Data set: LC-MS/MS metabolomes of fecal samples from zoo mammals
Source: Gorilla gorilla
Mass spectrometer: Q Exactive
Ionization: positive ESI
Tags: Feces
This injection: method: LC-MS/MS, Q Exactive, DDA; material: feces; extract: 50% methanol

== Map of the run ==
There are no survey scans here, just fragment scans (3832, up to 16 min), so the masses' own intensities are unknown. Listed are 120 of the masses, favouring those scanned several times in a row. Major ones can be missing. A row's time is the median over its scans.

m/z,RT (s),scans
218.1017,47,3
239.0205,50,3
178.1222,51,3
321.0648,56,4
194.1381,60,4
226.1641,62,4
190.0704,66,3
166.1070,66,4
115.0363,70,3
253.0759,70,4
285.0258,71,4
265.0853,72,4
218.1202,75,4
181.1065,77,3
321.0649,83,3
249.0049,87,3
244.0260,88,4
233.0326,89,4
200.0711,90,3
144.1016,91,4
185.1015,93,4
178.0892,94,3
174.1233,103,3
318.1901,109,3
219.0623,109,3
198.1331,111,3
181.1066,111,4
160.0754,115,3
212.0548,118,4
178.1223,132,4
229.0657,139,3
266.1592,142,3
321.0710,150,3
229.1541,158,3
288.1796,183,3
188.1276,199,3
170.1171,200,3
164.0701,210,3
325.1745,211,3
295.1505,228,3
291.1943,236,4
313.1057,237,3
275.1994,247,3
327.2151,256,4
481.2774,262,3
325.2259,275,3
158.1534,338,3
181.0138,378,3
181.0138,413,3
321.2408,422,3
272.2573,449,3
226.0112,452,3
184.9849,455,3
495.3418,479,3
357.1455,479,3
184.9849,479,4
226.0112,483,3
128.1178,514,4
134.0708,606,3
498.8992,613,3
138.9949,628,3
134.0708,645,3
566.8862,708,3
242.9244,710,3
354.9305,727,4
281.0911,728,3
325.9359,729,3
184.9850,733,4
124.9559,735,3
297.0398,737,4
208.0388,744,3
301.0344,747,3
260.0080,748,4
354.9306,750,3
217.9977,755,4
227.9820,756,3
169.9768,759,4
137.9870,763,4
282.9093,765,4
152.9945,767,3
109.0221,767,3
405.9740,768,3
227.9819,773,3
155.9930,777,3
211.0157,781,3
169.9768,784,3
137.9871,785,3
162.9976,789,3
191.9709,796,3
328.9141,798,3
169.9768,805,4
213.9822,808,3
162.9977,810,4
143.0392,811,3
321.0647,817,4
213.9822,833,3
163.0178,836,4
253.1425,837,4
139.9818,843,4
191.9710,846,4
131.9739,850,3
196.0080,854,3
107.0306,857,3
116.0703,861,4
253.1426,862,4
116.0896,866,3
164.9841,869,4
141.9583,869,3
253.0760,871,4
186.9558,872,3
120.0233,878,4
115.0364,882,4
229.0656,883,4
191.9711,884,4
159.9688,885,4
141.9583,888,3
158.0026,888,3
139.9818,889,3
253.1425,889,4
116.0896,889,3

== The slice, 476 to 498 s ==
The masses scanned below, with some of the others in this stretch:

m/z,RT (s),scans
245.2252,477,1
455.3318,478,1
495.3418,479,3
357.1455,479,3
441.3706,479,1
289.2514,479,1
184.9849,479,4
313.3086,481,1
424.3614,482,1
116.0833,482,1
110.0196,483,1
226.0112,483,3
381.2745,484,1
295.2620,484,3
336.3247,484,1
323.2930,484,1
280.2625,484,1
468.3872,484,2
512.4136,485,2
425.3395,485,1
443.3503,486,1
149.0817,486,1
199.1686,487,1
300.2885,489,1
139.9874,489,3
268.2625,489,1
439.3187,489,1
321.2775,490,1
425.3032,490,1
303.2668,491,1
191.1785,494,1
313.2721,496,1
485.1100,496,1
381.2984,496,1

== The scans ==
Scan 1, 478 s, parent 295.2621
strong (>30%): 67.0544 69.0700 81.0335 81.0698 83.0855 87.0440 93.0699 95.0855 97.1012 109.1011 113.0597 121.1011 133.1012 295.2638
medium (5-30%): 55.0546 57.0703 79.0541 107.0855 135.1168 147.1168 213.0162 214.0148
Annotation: The ion is C19H35O2+.
Assigned peaks: 55.0546 = C4H7+ | 57.0703 = C4H9+ | 67.0544 = C5H7+ | 69.0700 = C5H9+ | 79.0541 = C6H7+ | 81.0335 = C5H5O+ | 81.0698 = C6H9+ | 83.0855 = C6H11+ | 87.0440 = C4H7O2+ | 93.0699 = C7H9+ | 95.0855 = C7H11+ | 97.1012 = C7H13+ | 107.0855 = C8H11+ | 109.1011 = C8H13+ | 113.0597 = C6H9O2+ | 121.1011 = C9H13+ | 133.1012 = C10H13+ | 135.1168 = C10H15+ | 147.1168 = C11H15+ | 295.2638 = C19H35O2+ precursor

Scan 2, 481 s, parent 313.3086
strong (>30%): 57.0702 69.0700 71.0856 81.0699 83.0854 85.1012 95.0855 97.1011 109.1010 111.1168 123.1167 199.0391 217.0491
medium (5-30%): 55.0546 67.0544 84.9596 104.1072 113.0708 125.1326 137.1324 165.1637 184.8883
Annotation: Likely formula C20H40O2 ([M+H]+, ion C20H41O2+).
Assigned peaks: 55.0546 = C4H7+ | 57.0702 = C4H9+ | 67.0544 = C5H7+ | 69.0700 = C5H9+ | 71.0856 = C5H11+ | 81.0699 = C6H9+ | 83.0854 = C6H11+ | 85.1012 = C6H13+ | 95.0855 = C7H11+ | 97.1011 = C7H13+ | 109.1010 = C8H13+ | 111.1168 = C8H15+ | 123.1167 = C9H15+ | 125.1326 = C9H17+ | 137.1324 = C10H17+ | 165.1637 = C12H21+

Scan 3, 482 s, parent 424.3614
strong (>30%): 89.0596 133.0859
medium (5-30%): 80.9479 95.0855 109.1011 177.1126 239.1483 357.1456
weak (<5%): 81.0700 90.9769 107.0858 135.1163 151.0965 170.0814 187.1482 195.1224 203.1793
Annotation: Likely Laureth-5, CCCCCCCCCCCCOCCOCCOCCOCCOCCO or a close isomer (C22H46O6, [M+NH4]+).
Ranked candidates for C22H46O6 [M+NH4]+: Laureth-5, CCCCCCCCCCCCOCCOCCOCCOCCOCCO (0.47) | CCCCCCCCCCC(C)OCCOCCOCCOCCOCCO (0.17) | CCCCCCCCCC(CC)OCCOCCOCCOCCOCCO (0.09) | CCCCCCCC(CCCC)OCCOCCOCCOCCOCCO (0.04) | none of these (0.23)
Assigned peaks: 95.0855 = C7H11+ | 109.1011 = C8H13+ | 195.1224 = C8H19O5+ | 239.1483 = C10H23O6+

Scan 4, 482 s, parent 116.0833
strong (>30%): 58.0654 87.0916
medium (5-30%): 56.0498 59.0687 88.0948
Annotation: Fragments with one fitting formula: 58.0654 C3H8N+, 56.0498 C3H6N+. No confident formula. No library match.

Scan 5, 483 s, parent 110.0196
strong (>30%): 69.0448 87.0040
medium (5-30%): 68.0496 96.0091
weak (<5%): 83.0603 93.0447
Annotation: Reads as inorganic or metal-containing ion. A better scan would help confirm this.

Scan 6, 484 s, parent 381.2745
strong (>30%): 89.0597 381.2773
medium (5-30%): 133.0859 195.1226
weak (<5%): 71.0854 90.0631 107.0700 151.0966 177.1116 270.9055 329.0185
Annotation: Fragments with one fitting formula: 133.0859 C6H13O3+, 89.0597 C4H9O2+. Candidate ion formulas, none certain: C19H42O5P+, score 0.47. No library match.

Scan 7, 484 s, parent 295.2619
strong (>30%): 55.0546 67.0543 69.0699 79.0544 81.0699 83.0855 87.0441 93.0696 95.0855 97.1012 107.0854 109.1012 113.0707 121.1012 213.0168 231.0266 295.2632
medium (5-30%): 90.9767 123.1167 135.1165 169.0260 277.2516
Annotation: The ion is C19H35O2+. Likely class: Fatty Acyls.
Assigned peaks: 55.0546 = C4H7+ | 67.0543 = C5H7+ | 69.0699 = C5H9+ | 79.0544 = C6H7+ | 81.0699 = C6H9+ | 83.0855 = C6H11+ | 87.0441 = C4H7O2+ | 93.0696 = C7H9+ | 95.0855 = C7H11+ | 97.1012 = C7H13+ | 107.0854 = C8H11+ | 109.1012 = C8H13+ | 121.1012 = C9H13+ | 123.1167 = C9H15+ | 135.1165 = C10H15+ | 277.2516 = C19H33O+ (H2O lost) | 295.2632 = C19H35O2+ precursor

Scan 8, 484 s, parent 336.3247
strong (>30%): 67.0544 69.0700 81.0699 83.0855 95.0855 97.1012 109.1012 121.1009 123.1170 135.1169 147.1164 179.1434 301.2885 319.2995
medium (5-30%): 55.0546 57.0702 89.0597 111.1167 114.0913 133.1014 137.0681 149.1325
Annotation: Likely formula C22H41NO ([M+H]+, ion C22H42NO+).
Assigned peaks: 55.0546 = C4H7+ | 57.0702 = C4H9+ | 67.0544 = C5H7+ | 69.0700 = C5H9+ | 81.0699 = C6H9+ | 83.0855 = C6H11+ | 95.0855 = C7H11+ | 97.1012 = C7H13+ | 109.1012 = C8H13+ | 111.1167 = C8H15+ | 114.0913 = C6H12NO+ | 121.1009 = C9H13+ | 123.1170 = C9H15+ | 133.1014 = C10H13+ | 135.1169 = C10H15+ | 147.1164 = C11H15+ | 149.1325 = C11H17+ | 179.1434 = C12H19O+ | 301.2885 = C22H37+ (H2O + NH3 lost) | 319.2995 = C22H39O+ (NH3 lost)

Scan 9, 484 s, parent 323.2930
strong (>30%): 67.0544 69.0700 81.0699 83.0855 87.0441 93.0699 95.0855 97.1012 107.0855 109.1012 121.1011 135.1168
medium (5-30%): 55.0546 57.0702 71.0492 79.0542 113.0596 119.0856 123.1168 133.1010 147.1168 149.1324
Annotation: The ion is C21H39O2+. Likely class: Fatty Acyls.
Assigned peaks: 55.0546 = C4H7+ | 57.0702 = C4H9+ | 67.0544 = C5H7+ | 69.0700 = C5H9+ | 71.0492 = C4H7O+ | 79.0542 = C6H7+ | 81.0699 = C6H9+ | 83.0855 = C6H11+ | 87.0441 = C4H7O2+ | 93.0699 = C7H9+ | 95.0855 = C7H11+ | 97.1012 = C7H13+ | 107.0855 = C8H11+ | 109.1012 = C8H13+ | 113.0596 = C6H9O2+ | 119.0856 = C9H11+ | 121.1011 = C9H13+ | 123.1168 = C9H15+ | 133.1010 = C10H13+ | 135.1168 = C10H15+ | 147.1168 = C11H15+ | 149.1324 = C11H17+

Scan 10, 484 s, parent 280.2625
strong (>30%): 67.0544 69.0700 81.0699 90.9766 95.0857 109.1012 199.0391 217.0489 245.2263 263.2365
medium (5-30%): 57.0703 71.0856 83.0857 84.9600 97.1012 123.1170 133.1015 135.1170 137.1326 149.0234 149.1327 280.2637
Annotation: The ion is C18H34NO+. A better scan would help confirm this.
Assigned peaks: 57.0703 = C4H9+ | 67.0544 = C5H7+ | 69.0700 = C5H9+ | 71.0856 = C5H11+ | 81.0699 = C6H9+ | 83.0857 = C6H11+ | 95.0857 = C7H11+ | 97.1012 = C7H13+ | 109.1012 = C8H13+ | 123.1170 = C9H15+ | 133.1015 = C10H13+ | 135.1170 = C10H15+ | 137.1326 = C10H17+ | 149.1327 = C11H17+ | 245.2263 = C18H29+ (H2O + NH3 lost) | 263.2365 = C18H31O+ (NH3 lost) | 280.2637 = C18H34NO+ precursor

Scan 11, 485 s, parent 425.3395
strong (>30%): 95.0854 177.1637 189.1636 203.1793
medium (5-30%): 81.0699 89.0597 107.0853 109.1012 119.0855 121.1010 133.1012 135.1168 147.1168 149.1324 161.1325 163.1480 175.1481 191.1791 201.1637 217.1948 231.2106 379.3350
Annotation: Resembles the [M+H-H2O]+ spectrum of Oleanolic acid (CC1(C)CCC2(C(=O)O)CCC3(C)C(=CCC4C5(C)CCC(O)C(C)(C)C5CCC43C)C2C1, m/z 439.3571); the precursor differs by -CH2. That gives C29H45O2+. The link is tentative.
Assigned peaks: 81.0699 = C6H9+ | 95.0854 = C7H11+ | 107.0853 = C8H11+ | 109.1012 = C8H13+ | 119.0855 = C9H11+ | 121.1010 = C9H13+ | 133.1012 = C10H13+ | 135.1168 = C10H15+ | 147.1168 = C11H15+ | 149.1324 = C11H17+ | 161.1325 = C12H17+ | 163.1480 = C12H19+ | 175.1481 = C13H19+ | 177.1637 = C13H21+ | 189.1636 = C14H21+ | 191.1791 = C14H23+ | 201.1637 = C15H21+ | 203.1793 = C15H23+ | 217.1948 = C16H25+ | 231.2106 = C17H27+ | 379.3350 = C28H43+ (CH2O2 lost)

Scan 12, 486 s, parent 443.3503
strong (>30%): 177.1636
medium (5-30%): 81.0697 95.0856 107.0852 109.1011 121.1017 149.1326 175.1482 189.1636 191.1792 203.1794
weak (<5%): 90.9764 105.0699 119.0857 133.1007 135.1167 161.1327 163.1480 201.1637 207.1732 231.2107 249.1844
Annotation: Likely formula C29H46O3 ([M+H]+, ion C29H47O3+).
Assigned peaks: 81.0697 = C6H9+ | 95.0856 = C7H11+ | 107.0852 = C8H11+ | 109.1011 = C8H13+ | 121.1017 = C9H13+ | 149.1326 = C11H17+ | 175.1482 = C13H19+ | 177.1636 = C13H21+ | 189.1636 = C14H21+ | 191.1792 = C14H23+ | 203.1794 = C15H23+

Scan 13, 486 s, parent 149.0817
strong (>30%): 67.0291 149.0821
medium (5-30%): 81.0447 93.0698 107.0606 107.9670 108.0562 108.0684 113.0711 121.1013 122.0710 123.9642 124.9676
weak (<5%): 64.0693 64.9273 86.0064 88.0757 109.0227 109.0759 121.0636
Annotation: The ion is C7H9N4+.
Assigned peaks: 67.0291 = C3H3N2+ (C4H6N2 lost) | 81.0447 = C4H5N2+ (C3H4N2 lost) | 107.0606 = C6H7N2+ (CH2N2 lost) | 108.0562 = C5H6N3+ (C2H3N lost) | 108.0684 = C6H8N2+• | 109.0759 = C6H9N2+ (CN2 lost) | 122.0710 = C6H8N3+ (HCN lost) | 149.0821 = C7H9N4+ precursor

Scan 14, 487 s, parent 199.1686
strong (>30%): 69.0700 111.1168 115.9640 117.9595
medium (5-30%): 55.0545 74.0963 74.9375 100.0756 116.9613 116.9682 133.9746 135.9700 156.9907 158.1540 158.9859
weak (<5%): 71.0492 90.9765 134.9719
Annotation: The ion is C12H23O2+. Much of the strong signal is not assigned to this ion.

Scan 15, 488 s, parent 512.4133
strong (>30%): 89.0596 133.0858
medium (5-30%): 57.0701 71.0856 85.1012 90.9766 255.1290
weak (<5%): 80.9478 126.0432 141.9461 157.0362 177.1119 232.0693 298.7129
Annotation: Likely Dodecylheptaglycol, CCCCCCCCCCCCOCCOCCOCCOCCOCCOCCOCCO or a close isomer (C26H54O8, [M+NH4]+).
Assigned peaks: 57.0701 = C4H9+ | 71.0856 = C5H11+ | 85.1012 = C6H13+ | 89.0596 = C4H9O2+ | 133.0858 = C6H13O3+ | 177.1119 = C8H17O4+

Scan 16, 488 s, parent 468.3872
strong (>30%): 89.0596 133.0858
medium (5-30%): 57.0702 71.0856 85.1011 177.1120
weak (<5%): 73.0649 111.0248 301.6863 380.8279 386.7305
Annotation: Tentatively Hexaethylene glycol monododecyl ether, CCCCCCCCCCCCOCCOCCOCCOCCOCCOCCO or a related isomer (C24H50O7, [M+NH4]+). Likely class: Organooxygen compounds.
Assigned peaks: 57.0702 = C4H9+ | 71.0856 = C5H11+ | 73.0649 = C4H9O+ | 85.1011 = C6H13+

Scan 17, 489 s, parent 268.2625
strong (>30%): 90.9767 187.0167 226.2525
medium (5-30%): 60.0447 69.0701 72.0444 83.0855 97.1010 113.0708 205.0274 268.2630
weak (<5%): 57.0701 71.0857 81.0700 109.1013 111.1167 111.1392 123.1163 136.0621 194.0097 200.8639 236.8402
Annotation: The ion is C17H34NO+. A better scan would help confirm this. Much of the strong signal is not assigned to this ion.

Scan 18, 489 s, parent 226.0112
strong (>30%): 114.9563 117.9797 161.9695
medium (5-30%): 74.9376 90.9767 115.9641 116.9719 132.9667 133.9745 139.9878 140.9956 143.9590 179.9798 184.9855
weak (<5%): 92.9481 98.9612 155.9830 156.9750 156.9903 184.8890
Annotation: Reads as inorganic or metal-containing ion.

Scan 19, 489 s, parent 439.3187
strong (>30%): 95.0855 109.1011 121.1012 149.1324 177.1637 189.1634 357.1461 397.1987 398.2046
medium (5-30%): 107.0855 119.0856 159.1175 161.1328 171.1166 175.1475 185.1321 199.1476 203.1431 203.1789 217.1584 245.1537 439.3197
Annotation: The ion is C29H43O3+.
Assigned peaks: 95.0855 = C7H11+ | 107.0855 = C8H11+ | 109.1011 = C8H13+ | 119.0856 = C9H11+ | 121.1012 = C9H13+ | 149.1324 = C11H17+ | 159.1175 = C12H15+ | 161.1328 = C12H17+ | 171.1166 = C13H15+ | 175.1475 = C13H19+ | 177.1637 = C13H21+ | 185.1321 = C14H17+ | 189.1634 = C14H21+ | 199.1476 = C15H19+ | 203.1431 = C14H19O+ | 203.1789 = C15H23+ | 217.1584 = C15H21O+ | 245.1537 = C16H21O2+ | 439.3197 = C29H43O3+ precursor

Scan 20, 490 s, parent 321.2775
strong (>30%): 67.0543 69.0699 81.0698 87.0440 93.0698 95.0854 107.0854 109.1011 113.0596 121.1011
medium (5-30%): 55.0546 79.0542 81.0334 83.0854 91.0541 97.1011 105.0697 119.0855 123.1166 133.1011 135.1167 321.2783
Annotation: The ion is C21H37O2+.
Assigned peaks: 55.0546 = C4H7+ | 67.0543 = C5H7+ | 69.0699 = C5H9+ | 79.0542 = C6H7+ | 81.0334 = C5H5O+ | 81.0698 = C6H9+ | 83.0854 = C6H11+ | 87.0440 = C4H7O2+ | 91.0541 = C7H7+ | 93.0698 = C7H9+ | 95.0854 = C7H11+ | 97.1011 = C7H13+ | 105.0697 = C8H9+ | 107.0854 = C8H11+ | 109.1011 = C8H13+ | 113.0596 = C6H9O2+ | 119.0855 = C9H11+ | 121.1011 = C9H13+ | 123.1166 = C9H15+ | 133.1011 = C10H13+ | 135.1167 = C10H15+ | 321.2783 = C21H37O2+ precursor

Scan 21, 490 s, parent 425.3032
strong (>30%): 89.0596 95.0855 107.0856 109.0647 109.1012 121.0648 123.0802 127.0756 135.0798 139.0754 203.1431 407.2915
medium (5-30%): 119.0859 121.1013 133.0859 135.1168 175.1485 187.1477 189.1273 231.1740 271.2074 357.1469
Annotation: Tentative composition C28H41O3+.
Assigned peaks: 95.0855 = C7H11+ | 107.0856 = C8H11+ | 109.0647 = C7H9O+ | 109.1012 = C8H13+ | 119.0859 = C9H11+ | 121.0648 = C8H9O+ | 121.1013 = C9H13+ | 123.0802 = C8H11O+ | 127.0756 = C7H11O2+ | 135.0798 = C9H11O+ | 135.1168 = C10H15+ | 139.0754 = C8H11O2+ | 175.1485 = C13H19+ | 187.1477 = C14H19+ | 189.1273 = C13H17O+ | 203.1431 = C14H19O+ | 231.1740 = C16H23O+

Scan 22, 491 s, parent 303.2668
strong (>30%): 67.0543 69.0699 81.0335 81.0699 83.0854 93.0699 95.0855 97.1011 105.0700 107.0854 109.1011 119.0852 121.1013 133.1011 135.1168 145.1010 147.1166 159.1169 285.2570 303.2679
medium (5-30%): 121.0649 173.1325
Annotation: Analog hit: FA 20:3 | [M+H-H2O]+ | delta +14.0157 | +CH2. Ion formula C21H35O+. Reads as one more CH2 (methylated form or homolog). Treat the relationship as a lead only.
Assigned peaks: 67.0543 = C5H7+ | 69.0699 = C5H9+ | 81.0699 = C6H9+ | 83.0854 = C6H11+ | 93.0699 = C7H9+ | 95.0855 = C7H11+ | 97.1011 = C7H13+ | 105.0700 = C8H9+ | 107.0854 = C8H11+ | 109.1011 = C8H13+ | 119.0852 = C9H11+ | 121.1013 = C9H13+ | 133.1011 = C10H13+ | 135.1168 = C10H15+ | 145.1010 = C11H13+ | 147.1166 = C11H15+ | 159.1169 = C12H15+ | 173.1325 = C13H17+ | 285.2570 = C21H33+ (H2O lost) | 303.2679 = C21H35O+ precursor

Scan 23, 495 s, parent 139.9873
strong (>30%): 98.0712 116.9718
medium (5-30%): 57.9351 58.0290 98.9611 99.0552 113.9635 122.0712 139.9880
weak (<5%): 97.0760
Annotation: Reads as inorganic or metal-containing ion. A better scan would help confirm this.

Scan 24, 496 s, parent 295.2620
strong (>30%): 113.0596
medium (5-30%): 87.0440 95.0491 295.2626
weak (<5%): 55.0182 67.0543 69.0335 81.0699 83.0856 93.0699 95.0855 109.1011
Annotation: The ion is C19H35O2+.
Assigned peaks: 87.0440 = C4H7O2+ | 95.0491 = C6H7O+ | 95.0855 = C7H11+ | 113.0596 = C6H9O2+ | 295.2626 = C19H35O2+ precursor

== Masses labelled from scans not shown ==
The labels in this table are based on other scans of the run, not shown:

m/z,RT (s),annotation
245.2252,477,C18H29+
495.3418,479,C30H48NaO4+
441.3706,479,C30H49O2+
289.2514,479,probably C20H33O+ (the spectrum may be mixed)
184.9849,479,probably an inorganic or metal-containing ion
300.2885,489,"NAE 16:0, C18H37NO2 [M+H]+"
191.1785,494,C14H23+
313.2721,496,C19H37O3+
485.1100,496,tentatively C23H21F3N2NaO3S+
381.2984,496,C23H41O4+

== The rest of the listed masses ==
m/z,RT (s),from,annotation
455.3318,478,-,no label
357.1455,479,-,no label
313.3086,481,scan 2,probably C20H40O2 [M+H]+
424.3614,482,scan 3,"likely Laureth-5 or an isomer, C22H46O6 [M+NH4]+, usually a lab contaminant"
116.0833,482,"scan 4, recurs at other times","no label (perhaps background, or a peak's tail)"
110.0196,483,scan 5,probably an inorganic or metal-containing ion
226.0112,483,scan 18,probably an inorganic or metal-containing ion
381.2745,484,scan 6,no label
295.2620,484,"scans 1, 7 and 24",C19H35O2+
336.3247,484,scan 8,probably C22H41NO [M+H]+
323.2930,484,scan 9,C21H39O2+
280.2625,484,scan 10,probably C18H34NO+
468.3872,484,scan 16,"tentatively Hexaethylene glycol monododecyl ether or an isomer, C24H50O7 [M+NH4]+, usually a lab contaminant"
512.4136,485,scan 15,"likely Dodecylheptaglycol or an isomer, C26H54O8 [M+NH4]+, usually a lab contaminant"
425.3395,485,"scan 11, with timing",probably [M+H-H2O]+ of the molecule that gives 443.3503 (C29H46O3)
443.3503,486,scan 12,probably C29H46O3 [M+H]+
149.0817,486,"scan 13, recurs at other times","C7H9N4+ (perhaps background, or a peak's tail)"
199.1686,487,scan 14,probably C12H23O2+ (the spectrum may be mixed)
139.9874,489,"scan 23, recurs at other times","probably an inorganic or metal-containing ion (perhaps background, or a peak's tail)"
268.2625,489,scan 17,probably C17H34NO+ (the spectrum may be mixed)
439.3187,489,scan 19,C29H43O3+
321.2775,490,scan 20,C21H37O2+
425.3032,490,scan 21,tentatively C28H41O3+
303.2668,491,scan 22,C21H35O+

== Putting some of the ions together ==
- At 486 s, 2 masses probably come from one molecule, C29H46O3: 443.3503 [M+H]+ and 425.3395 [M+H-H2O]+.